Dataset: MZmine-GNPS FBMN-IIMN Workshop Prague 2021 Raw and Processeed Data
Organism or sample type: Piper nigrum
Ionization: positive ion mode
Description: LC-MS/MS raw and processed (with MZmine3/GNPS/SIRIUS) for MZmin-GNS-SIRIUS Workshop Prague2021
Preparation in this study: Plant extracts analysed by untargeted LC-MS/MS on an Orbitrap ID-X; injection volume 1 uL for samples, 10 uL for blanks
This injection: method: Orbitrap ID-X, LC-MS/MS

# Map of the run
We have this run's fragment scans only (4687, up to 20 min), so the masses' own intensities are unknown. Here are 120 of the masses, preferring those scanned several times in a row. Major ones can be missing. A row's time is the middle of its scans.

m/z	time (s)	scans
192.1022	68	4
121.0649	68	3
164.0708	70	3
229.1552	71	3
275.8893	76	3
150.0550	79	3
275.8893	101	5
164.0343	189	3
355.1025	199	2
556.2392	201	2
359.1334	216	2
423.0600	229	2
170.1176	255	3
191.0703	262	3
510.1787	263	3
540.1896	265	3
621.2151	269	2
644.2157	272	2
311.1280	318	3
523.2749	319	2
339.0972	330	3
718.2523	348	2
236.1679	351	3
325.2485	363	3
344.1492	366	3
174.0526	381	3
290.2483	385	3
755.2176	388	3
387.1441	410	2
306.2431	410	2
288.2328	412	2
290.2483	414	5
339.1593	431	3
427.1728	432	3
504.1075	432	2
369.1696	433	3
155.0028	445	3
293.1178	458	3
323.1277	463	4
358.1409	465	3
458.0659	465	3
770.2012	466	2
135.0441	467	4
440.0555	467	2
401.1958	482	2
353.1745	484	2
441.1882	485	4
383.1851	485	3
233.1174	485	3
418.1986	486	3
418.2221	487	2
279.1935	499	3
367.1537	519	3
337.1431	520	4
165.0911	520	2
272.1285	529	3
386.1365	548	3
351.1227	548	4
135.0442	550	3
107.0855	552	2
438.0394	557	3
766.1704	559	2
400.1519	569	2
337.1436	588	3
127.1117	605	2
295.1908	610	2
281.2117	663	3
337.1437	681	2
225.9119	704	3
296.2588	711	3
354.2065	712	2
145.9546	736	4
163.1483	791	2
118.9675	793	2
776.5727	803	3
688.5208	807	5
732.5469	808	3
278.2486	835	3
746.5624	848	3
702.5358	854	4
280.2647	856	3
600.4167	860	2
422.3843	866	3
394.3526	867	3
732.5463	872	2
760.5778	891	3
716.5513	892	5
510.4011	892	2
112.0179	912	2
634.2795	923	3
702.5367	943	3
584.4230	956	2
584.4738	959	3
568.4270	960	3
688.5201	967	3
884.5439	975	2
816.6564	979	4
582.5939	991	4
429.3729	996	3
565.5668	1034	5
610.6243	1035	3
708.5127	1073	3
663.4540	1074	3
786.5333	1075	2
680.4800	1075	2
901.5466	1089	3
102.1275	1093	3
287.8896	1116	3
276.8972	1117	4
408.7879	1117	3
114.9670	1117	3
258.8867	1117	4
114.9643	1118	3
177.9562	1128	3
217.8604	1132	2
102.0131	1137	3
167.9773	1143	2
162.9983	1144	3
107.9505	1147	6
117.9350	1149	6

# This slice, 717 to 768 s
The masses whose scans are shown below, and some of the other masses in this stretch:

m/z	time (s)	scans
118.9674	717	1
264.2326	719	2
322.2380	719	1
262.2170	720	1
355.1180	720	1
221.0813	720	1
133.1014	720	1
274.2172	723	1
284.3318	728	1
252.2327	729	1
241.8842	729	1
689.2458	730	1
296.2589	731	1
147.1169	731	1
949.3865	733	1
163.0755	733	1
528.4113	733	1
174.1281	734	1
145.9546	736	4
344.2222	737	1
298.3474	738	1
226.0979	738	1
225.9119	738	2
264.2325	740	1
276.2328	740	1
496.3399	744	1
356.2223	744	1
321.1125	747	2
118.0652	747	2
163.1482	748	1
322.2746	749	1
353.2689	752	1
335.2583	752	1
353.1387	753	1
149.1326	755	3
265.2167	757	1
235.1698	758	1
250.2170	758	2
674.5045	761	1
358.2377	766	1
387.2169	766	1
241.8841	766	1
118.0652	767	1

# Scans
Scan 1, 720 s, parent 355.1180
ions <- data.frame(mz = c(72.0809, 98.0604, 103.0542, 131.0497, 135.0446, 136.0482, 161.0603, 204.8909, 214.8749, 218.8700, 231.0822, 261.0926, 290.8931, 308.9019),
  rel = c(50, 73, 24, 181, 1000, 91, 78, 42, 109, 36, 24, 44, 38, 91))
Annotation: By mass alone: 98.0604 C5H8NO+, 72.0809 C4H10N+.

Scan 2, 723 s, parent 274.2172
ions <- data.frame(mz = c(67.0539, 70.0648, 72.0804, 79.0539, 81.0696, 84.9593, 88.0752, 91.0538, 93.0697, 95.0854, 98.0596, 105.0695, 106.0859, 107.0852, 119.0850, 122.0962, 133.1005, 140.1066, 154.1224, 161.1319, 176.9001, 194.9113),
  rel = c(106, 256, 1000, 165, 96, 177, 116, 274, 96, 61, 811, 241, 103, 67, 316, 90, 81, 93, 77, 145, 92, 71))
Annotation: Formula candidates: C18H28NO+, score 0.77. If C18H28NO+: assigned product ions: 161.1319 C12H17+, 154.1224 C9H16NO+, 140.1066 C8H14NO+, 133.1005 C10H13+, 122.0962 C8H12N+, 119.0850 C9H11+, 107.0852 C8H11+, 105.0695 C8H9+, 98.0596 C5H8NO+, 95.0854 C7H11+, 93.0697 C7H9+, 91.0538 C7H7+, 88.0752 C4H10NO+, 81.0696 C6H9+, 79.0539 C6H7+, 72.0804 C4H10N+, 70.0648 C4H8N+, 67.0539 C5H7+.

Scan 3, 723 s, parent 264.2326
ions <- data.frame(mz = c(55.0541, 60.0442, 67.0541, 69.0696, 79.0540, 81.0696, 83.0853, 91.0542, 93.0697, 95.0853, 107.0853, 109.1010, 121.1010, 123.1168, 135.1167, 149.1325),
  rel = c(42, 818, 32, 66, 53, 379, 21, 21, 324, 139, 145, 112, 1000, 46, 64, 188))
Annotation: Composition C17H30NO+; not identified further. Estimated probability 1.00.
Possible structures for C17H29NO [M+H]+ (probability):
- 0.16 CC(=O)NC1(C)CCC(C(C)=CC=CC(C)C)CC1
- 0.06 CC(=O)NC(C)(CCC=C(C)C)C1CC=C(C)CC1 (in silico)
- 0.04 CC(=O)NC12CCCC(C)(CCC3C1CC3(C)C)C2
- 0.74 not listed
Peaks:
- m/z 149.1325 C11H17+
- m/z 135.1167 C10H15+
- m/z 123.1168 C9H15+
- m/z 121.1010 C9H13+
- m/z 109.1010 C8H13+
- m/z 107.0853 C8H11+
- m/z 95.0853 C7H11+
- m/z 93.0697 C7H9+
- m/z 81.0696 C6H9+
- m/z 79.0540 C6H7+
- m/z 69.0696 C5H9+
- m/z 60.0442 C2H6NO+
- m/z 55.0541 C4H7+

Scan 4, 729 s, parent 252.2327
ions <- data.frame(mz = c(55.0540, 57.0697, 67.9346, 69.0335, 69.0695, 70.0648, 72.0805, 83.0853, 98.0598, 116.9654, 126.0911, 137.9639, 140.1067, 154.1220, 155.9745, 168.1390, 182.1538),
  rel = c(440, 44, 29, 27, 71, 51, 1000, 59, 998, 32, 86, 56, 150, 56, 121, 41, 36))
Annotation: A weak lead: FA 12:1 amide of pyrrolidine, C16H29NO, [M+H]+. Estimated probability 0.61.
Peaks:
- m/z 154.1220 C9H16NO+ loss of C7H14
- m/z 140.1067 C8H14NO+
- m/z 126.0911 C7H12NO+
- m/z 98.0598 C5H8NO+
- m/z 83.0853 C6H11+
- m/z 72.0805 C4H10N+
- m/z 70.0648 C4H8N+
- m/z 69.0695 C5H9+
- m/z 57.0697 C4H9+
- m/z 55.0540 C4H7+

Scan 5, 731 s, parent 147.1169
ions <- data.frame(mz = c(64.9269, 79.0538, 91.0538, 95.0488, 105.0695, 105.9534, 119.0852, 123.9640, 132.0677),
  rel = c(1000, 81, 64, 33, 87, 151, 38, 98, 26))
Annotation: Composition C11H15+; not identified further. Some main peaks are unassigned, so the spectrum may be mixed.

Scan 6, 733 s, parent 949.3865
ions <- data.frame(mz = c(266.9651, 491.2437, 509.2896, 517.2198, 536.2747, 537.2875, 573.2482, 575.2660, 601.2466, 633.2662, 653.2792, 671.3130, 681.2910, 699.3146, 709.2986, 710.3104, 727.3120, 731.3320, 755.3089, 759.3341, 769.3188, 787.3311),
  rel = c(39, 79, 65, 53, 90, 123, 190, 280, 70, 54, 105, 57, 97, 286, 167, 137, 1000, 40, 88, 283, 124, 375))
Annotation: Precursor loses C6H10O5 to 787.3311, C6H12O6 to 769.3188.

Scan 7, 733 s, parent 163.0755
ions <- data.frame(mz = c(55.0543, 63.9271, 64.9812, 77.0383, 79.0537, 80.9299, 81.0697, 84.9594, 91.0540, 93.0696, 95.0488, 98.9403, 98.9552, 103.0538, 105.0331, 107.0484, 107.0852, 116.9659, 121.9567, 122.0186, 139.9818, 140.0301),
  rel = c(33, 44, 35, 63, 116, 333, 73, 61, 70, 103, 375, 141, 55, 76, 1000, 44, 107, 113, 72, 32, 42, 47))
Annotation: Ion C10H11O2+, likely [M+H]+ of C10H10O2; structure open. Estimated probability 0.90.
Possible structures for C10H10O2 [M+H]+ (probability):
- 0.32 Allyl benzoate, C=CCOC(=O)c1ccccc1
- 0.21 Benzoylacetone, CC(=O)CC(=O)c1ccccc1
- 0.20 cyclopropyl benzoate, O=C(OC1CC1)c1ccccc1
- 0.27 not listed
Peaks:
- m/z 107.0852 C8H11+ loss of C2O2
- m/z 107.0484 C7H7O+ loss of C3H4O
- m/z 105.0331 C7H5O+ loss of C3H6O
- m/z 103.0538 C8H7+ loss of C2H4O2
- m/z 95.0488 C6H7O+ loss of C4H4O
- m/z 93.0696 C7H9+ loss of C3H2O2
- m/z 91.0540 C7H7+ loss of C3H4O2
- m/z 81.0697 C6H9+ loss of C4H2O2
- m/z 79.0537 C6H7+ loss of C4H4O2
- m/z 77.0383 C6H5+ loss of C4H6O2

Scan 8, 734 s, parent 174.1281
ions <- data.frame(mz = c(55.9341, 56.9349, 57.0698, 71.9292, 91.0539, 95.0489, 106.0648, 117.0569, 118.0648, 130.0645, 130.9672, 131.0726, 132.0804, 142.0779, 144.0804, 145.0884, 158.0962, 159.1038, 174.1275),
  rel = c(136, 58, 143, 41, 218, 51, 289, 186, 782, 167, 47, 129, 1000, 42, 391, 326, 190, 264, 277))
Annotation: Ion C12H16N+, likely [M+H]+ of C12H15N; structure open. Estimated probability 0.79.
Possible structures for C12H15N [M+H]+ (probability):
- 0.45 2,2,4-Trimethyl-1,2-dihydroquinoline, CC1=CC(C)(C)Nc2ccccc21
- 0.06 2,2,3-trimethyl-1H-quinoline, CC1=Cc2ccccc2NC1(C)C
- 0.49 not listed
Peaks:
- m/z 174.1275 precursor
- m/z 159.1038 C11H13N+•
- m/z 158.0962 C11H12N+ loss of CH4
- m/z 145.0884 C10H11N+•
- m/z 144.0804 C10H10N+ loss of C2H6
- m/z 132.0804 C9H10N+ loss of C3H6
- m/z 131.0726 C9H9N+•
- m/z 130.0645 C9H8N+ loss of C3H8
- m/z 118.0648 C8H8N+ loss of C4H8
- m/z 117.0569 C8H7N+•
- m/z 106.0648 C7H8N+ loss of C5H8
- m/z 91.0539 C7H7+ loss of C5H9N
- m/z 57.0698 C4H9+

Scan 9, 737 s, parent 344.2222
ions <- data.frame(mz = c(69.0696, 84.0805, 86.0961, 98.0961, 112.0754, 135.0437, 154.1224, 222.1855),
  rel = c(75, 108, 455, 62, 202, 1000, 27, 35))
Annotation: [M+H]+ of Piperolein B (C21H29NO3); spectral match. O=C(CCCCCCC=Cc1ccc2c(c1)OCO2)N1CCCCC1.
Peaks:
- m/z 222.1855 C14H24NO+ (piece *C=CCCCCCCC(=O)N1CCCCC1)
- m/z 154.1224 C9H16NO+ (piece *CCCC(=O)N1CCCCC1)
- m/z 135.0437 C8H7O2+
- m/z 112.0754 C6H10NO+ (piece *C(=O)N1CCCCC1)
- m/z 98.0961 C6H12N+
- m/z 86.0961 C5H12N+ (piece *N1CCCCC1)
- m/z 84.0805 C5H10N+ tetrahydropyridinium (piperidine type)
- m/z 69.0696 C5H9+

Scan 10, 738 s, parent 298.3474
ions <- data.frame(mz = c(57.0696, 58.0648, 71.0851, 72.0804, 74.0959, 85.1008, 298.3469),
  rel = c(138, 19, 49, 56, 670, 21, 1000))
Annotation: Composition C20H44N+; not identified further. Estimated probability 1.00.
Peaks:
- m/z 298.3469 precursor
- m/z 74.0959 C4H12N+
- m/z 72.0804 C4H10N+
- m/z 71.0851 C5H11+
- m/z 57.0696 C4H9+

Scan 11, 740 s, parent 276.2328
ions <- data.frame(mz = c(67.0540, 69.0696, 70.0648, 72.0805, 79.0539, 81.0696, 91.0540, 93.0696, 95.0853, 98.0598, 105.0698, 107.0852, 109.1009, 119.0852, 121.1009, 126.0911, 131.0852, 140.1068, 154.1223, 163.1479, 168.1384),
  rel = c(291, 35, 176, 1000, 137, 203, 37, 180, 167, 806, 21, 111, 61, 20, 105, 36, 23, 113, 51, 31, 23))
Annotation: A weak lead: FA 14:3 amide of pyrrolidine, C18H29NO, [M+H]+. Estimated probability 0.57.
Peaks:
- m/z 154.1223 C9H16NO+
- m/z 140.1068 C8H14NO+
- m/z 121.1009 C9H13+
- m/z 109.1009 C8H13+
- m/z 107.0852 C8H11+
- m/z 98.0598 C5H8NO+
- m/z 95.0853 C7H11+
- m/z 93.0696 C7H9+
- m/z 81.0696 C6H9+
- m/z 79.0539 C6H7+
- m/z 72.0805 C4H10N+
- m/z 70.0648 C4H8N+
- m/z 67.0540 C5H7+

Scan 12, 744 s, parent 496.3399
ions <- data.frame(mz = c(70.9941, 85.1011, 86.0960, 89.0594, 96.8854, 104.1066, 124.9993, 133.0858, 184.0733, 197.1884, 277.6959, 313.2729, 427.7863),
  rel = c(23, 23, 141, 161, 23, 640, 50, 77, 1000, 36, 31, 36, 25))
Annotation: [M+H]+ of LPC 16:0, C24H50NO7P (rule-based lipid annotation). Branching and the place of the chain on the backbone are not determined.
Peaks:
- m/z 184.0733 C5H15NO4P+
- m/z 124.9993 C2H6O4P+
- m/z 104.1066 C5H14NO+
- m/z 86.0960 C5H12N+

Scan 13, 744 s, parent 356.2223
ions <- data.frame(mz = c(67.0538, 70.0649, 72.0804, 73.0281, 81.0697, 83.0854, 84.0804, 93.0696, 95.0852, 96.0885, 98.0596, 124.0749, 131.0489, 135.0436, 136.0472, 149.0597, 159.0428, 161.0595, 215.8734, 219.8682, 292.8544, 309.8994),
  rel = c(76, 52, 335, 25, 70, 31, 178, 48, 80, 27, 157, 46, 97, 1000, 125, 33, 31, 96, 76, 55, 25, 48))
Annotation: Composition C22H30NO3+; not identified further. Estimated probability 1.00.
Peaks:
- m/z 161.0595 C10H9O2+
- m/z 135.0436 C8H7O2+
- m/z 131.0489 C9H7O+
- m/z 124.0749 C7H10NO+
- m/z 98.0596 C5H8NO+
- m/z 95.0852 C7H11+
- m/z 93.0696 C7H9+
- m/z 84.0804 C5H10N+
- m/z 81.0697 C6H9+
- m/z 72.0804 C4H10N+
- m/z 70.0649 C4H8N+
- m/z 67.0538 C5H7+

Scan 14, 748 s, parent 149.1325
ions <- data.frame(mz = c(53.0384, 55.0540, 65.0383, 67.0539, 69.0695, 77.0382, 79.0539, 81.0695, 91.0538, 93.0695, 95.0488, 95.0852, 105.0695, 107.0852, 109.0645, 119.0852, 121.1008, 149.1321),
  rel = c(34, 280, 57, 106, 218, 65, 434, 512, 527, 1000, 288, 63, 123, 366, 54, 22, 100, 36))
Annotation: Composition C11H17+; not identified further. Estimated probability 1.00.
Peaks:
- m/z 149.1321 precursor
- m/z 121.1008 C9H13+ loss of C2H4
- m/z 107.0852 C8H11+ loss of C3H6
- m/z 105.0695 C8H9+ loss of C3H8
- m/z 95.0852 C7H11+ loss of C4H6
- m/z 93.0695 C7H9+ loss of C4H8
- m/z 91.0538 C7H7+ loss of C4H10
- m/z 81.0695 C6H9+ loss of C5H8
- m/z 79.0539 C6H7+ loss of C5H10
- m/z 77.0382 C6H5+ loss of C5H12
- m/z 69.0695 C5H9+ loss of C6H8
- m/z 67.0539 C5H7+ loss of C6H10
- m/z 65.0383 C5H5+ loss of C6H12
- m/z 55.0540 C4H7+ loss of C7H10

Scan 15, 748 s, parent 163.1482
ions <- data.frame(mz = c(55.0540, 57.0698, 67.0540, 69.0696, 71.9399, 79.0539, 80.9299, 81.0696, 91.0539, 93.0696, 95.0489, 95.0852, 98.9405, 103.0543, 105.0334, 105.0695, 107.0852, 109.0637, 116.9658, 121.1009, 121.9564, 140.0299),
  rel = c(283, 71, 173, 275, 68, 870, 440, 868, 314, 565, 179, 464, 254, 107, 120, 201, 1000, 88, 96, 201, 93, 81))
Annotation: Composition C12H19+; not identified further. Estimated probability 0.99.
Peaks:
- m/z 121.1009 C9H13+ loss of C3H6
- m/z 107.0852 C8H11+ loss of C4H8
- m/z 105.0695 C8H9+ loss of C4H10
- m/z 95.0852 C7H11+ loss of C5H8
- m/z 93.0696 C7H9+ loss of C5H10
- m/z 91.0539 C7H7+ loss of C5H12
- m/z 81.0696 C6H9+ loss of C6H10
- m/z 79.0539 C6H7+ loss of C6H12
- m/z 69.0696 C5H9+ loss of C7H10
- m/z 67.0540 C5H7+ loss of C7H12
- m/z 57.0698 C4H9+
- m/z 55.0540 C4H7+

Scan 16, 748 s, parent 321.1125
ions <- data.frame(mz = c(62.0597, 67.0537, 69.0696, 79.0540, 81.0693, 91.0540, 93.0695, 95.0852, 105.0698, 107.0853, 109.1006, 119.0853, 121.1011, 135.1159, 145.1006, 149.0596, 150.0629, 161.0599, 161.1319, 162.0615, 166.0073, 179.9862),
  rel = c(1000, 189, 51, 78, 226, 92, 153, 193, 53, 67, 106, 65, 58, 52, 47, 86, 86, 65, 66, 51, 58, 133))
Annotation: Composition C20H17O4+; not identified further. A better scan would help confirm this. Some main peaks are unassigned, so the spectrum may be mixed.

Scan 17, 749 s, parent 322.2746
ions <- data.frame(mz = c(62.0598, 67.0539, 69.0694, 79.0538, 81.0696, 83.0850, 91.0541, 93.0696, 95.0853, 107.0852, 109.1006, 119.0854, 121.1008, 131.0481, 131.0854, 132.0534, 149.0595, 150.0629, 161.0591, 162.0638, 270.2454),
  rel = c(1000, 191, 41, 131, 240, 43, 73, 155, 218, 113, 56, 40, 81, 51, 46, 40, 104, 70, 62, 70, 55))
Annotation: A weak lead: NAE 18:3, C20H35NO2, [M+H]+. Estimated probability 0.93.
Peaks:
- m/z 149.0595 C9H9O2+
- m/z 131.0854 C10H11+
- m/z 131.0481 C9H7O+
- m/z 121.1008 C9H13+
- m/z 109.1006 C8H13+
- m/z 107.0852 C8H11+
- m/z 95.0853 C7H11+
- m/z 93.0696 C7H9+
- m/z 91.0541 C7H7+
- m/z 83.0850 C6H11+
- m/z 81.0696 C6H9+
- m/z 79.0538 C6H7+
- m/z 69.0694 C5H9+
- m/z 67.0539 C5H7+
- m/z 62.0598 C2H8NO+

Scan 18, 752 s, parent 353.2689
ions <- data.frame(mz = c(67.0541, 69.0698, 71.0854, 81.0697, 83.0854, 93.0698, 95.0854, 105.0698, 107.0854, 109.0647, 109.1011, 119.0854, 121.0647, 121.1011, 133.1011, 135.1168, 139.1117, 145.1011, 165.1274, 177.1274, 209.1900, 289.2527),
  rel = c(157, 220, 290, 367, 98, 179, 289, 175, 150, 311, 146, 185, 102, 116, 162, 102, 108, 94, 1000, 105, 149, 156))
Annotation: Ion C21H37O4+, likely [M+H]+ of C21H36O4; structure open. Estimated probability 0.95.
Peaks:
- m/z 289.2527 C20H33O+ loss of CH2O2 + H2O
- m/z 209.1900 C14H25O+
- m/z 177.1274 C12H17O+
- m/z 165.1274 C11H17O+
- m/z 145.1011 C11H13+
- m/z 139.1117 C9H15O+
- m/z 135.1168 C10H15+
- m/z 133.1011 C10H13+
- m/z 121.1011 C9H13+
- m/z 121.0647 C8H9O+
- m/z 119.0854 C9H11+
- m/z 109.1011 C8H13+
- m/z 109.0647 C7H9O+
- m/z 107.0854 C8H11+
- m/z 105.0698 C8H9+
- m/z 95.0854 C7H11+
- m/z 93.0698 C7H9+
- m/z 83.0854 C6H11+
- m/z 81.0697 C6H9+
- m/z 71.0854 C5H11+
- m/z 69.0698 C5H9+
- m/z 67.0541 C5H7+

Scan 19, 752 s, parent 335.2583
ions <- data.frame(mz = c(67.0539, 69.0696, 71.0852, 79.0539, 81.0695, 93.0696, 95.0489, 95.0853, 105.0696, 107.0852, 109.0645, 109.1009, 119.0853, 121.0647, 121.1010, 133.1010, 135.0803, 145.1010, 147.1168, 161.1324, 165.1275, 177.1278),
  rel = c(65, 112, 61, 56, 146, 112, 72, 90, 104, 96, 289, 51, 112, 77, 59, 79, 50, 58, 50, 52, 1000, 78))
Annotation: Appears at about the same time as scan 18, and together they fit one molecule, C21H36O4, as [M+H]+ there and [M+H-H2O]+ here. The ion is then C21H35O3+.
Peaks:
- m/z 177.1278 C12H17O+
- m/z 165.1275 C11H17O+
- m/z 161.1324 C12H17+
- m/z 147.1168 C11H15+
- m/z 145.1010 C11H13+
- m/z 135.0803 C9H11O+
- m/z 133.1010 C10H13+
- m/z 121.1010 C9H13+
- m/z 121.0647 C8H9O+
- m/z 119.0853 C9H11+
- m/z 109.1009 C8H13+
- m/z 109.0645 C7H9O+
- m/z 107.0852 C8H11+
- m/z 105.0696 C8H9+
- m/z 95.0853 C7H11+
- m/z 95.0489 C6H7O+
- m/z 93.0696 C7H9+
- m/z 81.0695 C6H9+
- m/z 79.0539 C6H7+
- m/z 71.0852 C5H11+
- m/z 69.0696 C5H9+
- m/z 67.0539 C5H7+

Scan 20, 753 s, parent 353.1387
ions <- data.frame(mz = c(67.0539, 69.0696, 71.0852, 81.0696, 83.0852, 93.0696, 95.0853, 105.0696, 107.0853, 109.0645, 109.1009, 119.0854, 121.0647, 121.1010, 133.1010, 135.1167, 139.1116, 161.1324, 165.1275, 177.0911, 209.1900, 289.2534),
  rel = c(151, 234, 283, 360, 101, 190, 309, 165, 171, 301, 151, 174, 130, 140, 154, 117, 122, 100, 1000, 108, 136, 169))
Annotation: Tentative composition C21H21O5+. Estimated probability 0.53.
Peaks:
- m/z 177.0911 C11H13O2+
- m/z 139.1116 C9H15O+
- m/z 135.1167 C10H15+
- m/z 133.1010 C10H13+
- m/z 121.1010 C9H13+
- m/z 121.0647 C8H9O+
- m/z 119.0854 C9H11+
- m/z 109.1009 C8H13+
- m/z 109.0645 C7H9O+
- m/z 107.0853 C8H11+
- m/z 105.0696 C8H9+
- m/z 95.0853 C7H11+
- m/z 93.0696 C7H9+
- m/z 83.0852 C6H11+
- m/z 81.0696 C6H9+
- m/z 71.0852 C5H11+
- m/z 69.0696 C5H9+
- m/z 67.0539 C5H7+

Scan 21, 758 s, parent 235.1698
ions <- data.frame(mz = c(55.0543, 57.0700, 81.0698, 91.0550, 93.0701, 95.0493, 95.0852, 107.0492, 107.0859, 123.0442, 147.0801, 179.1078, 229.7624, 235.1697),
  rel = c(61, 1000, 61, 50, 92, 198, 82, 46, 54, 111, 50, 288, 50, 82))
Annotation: Tentatively 3,5-Ditert-butyl-4-hydroxybenzaldehyde, CC(C)(C)c1cc(C=O)cc(C(C)(C)C)c1O or a related isomer (C15H22O2, [M+H]+). Estimated probability 0.65.
Possible structures for C15H22O2 [M+H]+ (probability):
- 0.39 3,5-Ditert-butyl-4-hydroxybenzaldehyde, CC(C)(C)c1cc(C=O)cc(C(C)(C)C)c1O
- 0.06 3,5-Di-tert-butylsalicylaldehyde, CC(C)(C)c1cc(C=O)c(O)c(C(C)(C)C)c1
- 0.55 not listed
Peaks:
- m/z 235.1697 precursor
- m/z 147.0801 C10H11O+ loss of C5H12O
- m/z 123.0442 C7H7O2+
- m/z 107.0859 C8H11+
- m/z 107.0492 C7H7O+
- m/z 95.0852 C7H11+
- m/z 95.0493 C6H7O+
- m/z 93.0701 C7H9+
- m/z 81.0698 C6H9+
- m/z 57.0700 C4H9+
- m/z 55.0543 C4H7+

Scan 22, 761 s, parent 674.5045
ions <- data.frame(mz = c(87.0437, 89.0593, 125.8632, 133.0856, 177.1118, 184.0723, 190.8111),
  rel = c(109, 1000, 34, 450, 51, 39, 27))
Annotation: Ion C33H72NO12+, likely [M+NH4]+ of C33H68O12; structure open. Estimated probability 0.93.
Possible structures for C33H68O12 [M+NH4]+ (probability):
- 0.26 CCCCCCCCCCCOCCOCCOCCOCCOCCOCCOCCOCCOCCOCCOCCO
- 0.04 CCCCCCCCCC(C)OCCOCCOCCOCCOCCOCCOCCOCCOCCOCCOCCO (in silico)
- 0.70 not listed
Peaks:
- m/z 177.1118 C8H17O4+
- m/z 133.0856 C6H13O3+
- m/z 89.0593 C4H9O2+
- m/z 87.0437 C4H7O2+

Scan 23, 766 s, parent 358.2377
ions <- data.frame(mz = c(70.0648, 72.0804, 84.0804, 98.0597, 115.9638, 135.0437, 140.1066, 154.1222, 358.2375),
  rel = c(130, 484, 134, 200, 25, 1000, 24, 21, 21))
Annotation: Ion C22H32NO3+, likely [M+H]+ of C22H31NO3; structure open. Estimated probability 0.99.
Possible structures for C22H31NO3 [M+H]+ (probability):
- 0.21 O=C(CCCCCCCCC=Cc1ccc2c(c1)OCO2)N1CCCC1 (in silico)
- 0.79 not listed
Peaks:
- m/z 358.2375 precursor
- m/z 135.0437 C8H7O2+
- m/z 98.0597 C5H8NO+
- m/z 84.0804 C5H10N+
- m/z 72.0804 C4H10N+
- m/z 70.0648 C4H8N+

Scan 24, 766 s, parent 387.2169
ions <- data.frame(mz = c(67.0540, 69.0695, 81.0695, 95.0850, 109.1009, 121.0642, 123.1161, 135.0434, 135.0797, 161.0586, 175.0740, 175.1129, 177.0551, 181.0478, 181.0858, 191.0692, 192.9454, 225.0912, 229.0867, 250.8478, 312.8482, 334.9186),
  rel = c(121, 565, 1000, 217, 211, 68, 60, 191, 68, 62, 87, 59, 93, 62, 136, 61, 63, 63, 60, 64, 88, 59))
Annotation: Ion C23H31O5+, likely [M+H]+ of C23H30O5; structure open. Estimated probability 0.91.
Possible structures for C23H30O5 [M+H]+ (probability):
- 0.24 Bisabosqual B, CC(C)=CCCC1(C)Oc2cc(CO)c(C=O)c3c2C2C(O3)C(C)(O)CCC21
- 0.11 dayaolingzhiol E, CCOC1(c2cc(O)ccc2O)C=C(CCC=C(C)CCC=C(C)C)C(=O)O1
- 0.04 CC(C)=CCCC(C)=CCCC1(C)Oc2c(C=O)c(C=O)cc(O)c2CC1O
- 0.61 not listed
Peaks:
- m/z 225.0912 C15H13O2+
- m/z 191.0692 C11H11O3+
- m/z 181.0858 C10H13O3+
- m/z 175.0740 C11H11O2+
- m/z 161.0586 C10H9O2+
- m/z 135.0797 C9H11O+
- m/z 135.0434 C8H7O2+
- m/z 123.1161 C9H15+
- m/z 121.0642 C8H9O+
- m/z 109.1009 C8H13+
- m/z 95.0850 C7H11+
- m/z 81.0695 C6H9+
- m/z 69.0695 C5H9+
- m/z 67.0540 C5H7+

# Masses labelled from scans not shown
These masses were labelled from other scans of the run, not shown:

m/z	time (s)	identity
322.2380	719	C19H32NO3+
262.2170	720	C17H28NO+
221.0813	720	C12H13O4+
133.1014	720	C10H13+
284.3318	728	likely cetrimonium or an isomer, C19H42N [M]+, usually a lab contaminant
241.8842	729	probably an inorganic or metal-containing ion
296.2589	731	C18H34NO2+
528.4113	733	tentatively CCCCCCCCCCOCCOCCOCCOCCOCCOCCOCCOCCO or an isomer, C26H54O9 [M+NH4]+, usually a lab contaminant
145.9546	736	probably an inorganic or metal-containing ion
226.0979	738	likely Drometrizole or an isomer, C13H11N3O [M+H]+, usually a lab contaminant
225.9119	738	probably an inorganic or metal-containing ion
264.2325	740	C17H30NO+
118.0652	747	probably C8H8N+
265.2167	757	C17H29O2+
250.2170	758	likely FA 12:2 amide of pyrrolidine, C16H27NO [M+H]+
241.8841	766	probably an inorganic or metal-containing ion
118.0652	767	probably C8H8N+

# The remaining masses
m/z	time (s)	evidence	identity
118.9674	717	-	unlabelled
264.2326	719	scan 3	C17H30NO+
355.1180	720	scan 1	unlabelled
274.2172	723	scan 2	unlabelled
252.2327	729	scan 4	tentatively FA 12:1 amide of pyrrolidine, C16H29NO [M+H]+
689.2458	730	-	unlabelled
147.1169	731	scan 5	probably C11H15+ (the spectrum may be mixed)
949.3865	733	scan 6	unlabelled
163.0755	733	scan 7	probably C10H10O2 [M+H]+
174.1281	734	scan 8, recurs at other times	probably C12H15N [M+H]+ (perhaps background, or a peak's tail)
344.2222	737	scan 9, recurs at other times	putatively Piperolein B, C21H29NO3 [M+H]+ (perhaps background, or a peak's tail)
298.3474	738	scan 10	C20H44N+
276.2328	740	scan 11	tentatively FA 14:3 amide of pyrrolidine, C18H29NO [M+H]+
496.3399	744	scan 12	LPC 16:0, C24H50NO7P [M+H]+
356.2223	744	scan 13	C22H30NO3+
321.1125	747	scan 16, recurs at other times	probably C20H17O4+ (the spectrum may be mixed) (perhaps background, or a peak's tail)
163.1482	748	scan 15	C12H19+
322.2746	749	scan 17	tentatively NAE 18:3, C20H35NO2 [M+H]+
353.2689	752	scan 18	probably C21H36O4 [M+H]+
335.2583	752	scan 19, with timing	probably [M+H-H2O]+ of the molecule that gives 353.2689 (C21H36O4)
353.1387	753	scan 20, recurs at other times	tentatively C21H21O5+ (perhaps background, or a peak's tail)
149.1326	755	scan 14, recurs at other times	C11H17+ (perhaps background, or a peak's tail)
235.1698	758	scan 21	tentatively 3,5-Ditert-butyl-4-hydroxybenzaldehyde or an isomer, C15H22O2 [M+H]+, usually a lab contaminant
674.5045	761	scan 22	probably C33H68O12 [M+NH4]+
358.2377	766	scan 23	probably C22H31NO3 [M+H]+
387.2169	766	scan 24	probably C23H30O5 [M+H]+

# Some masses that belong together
- At 752 s, 2 masses probably come from one molecule, C21H36O4: 353.2689 [M+H]+ and 335.2583 [M+H-H2O]+.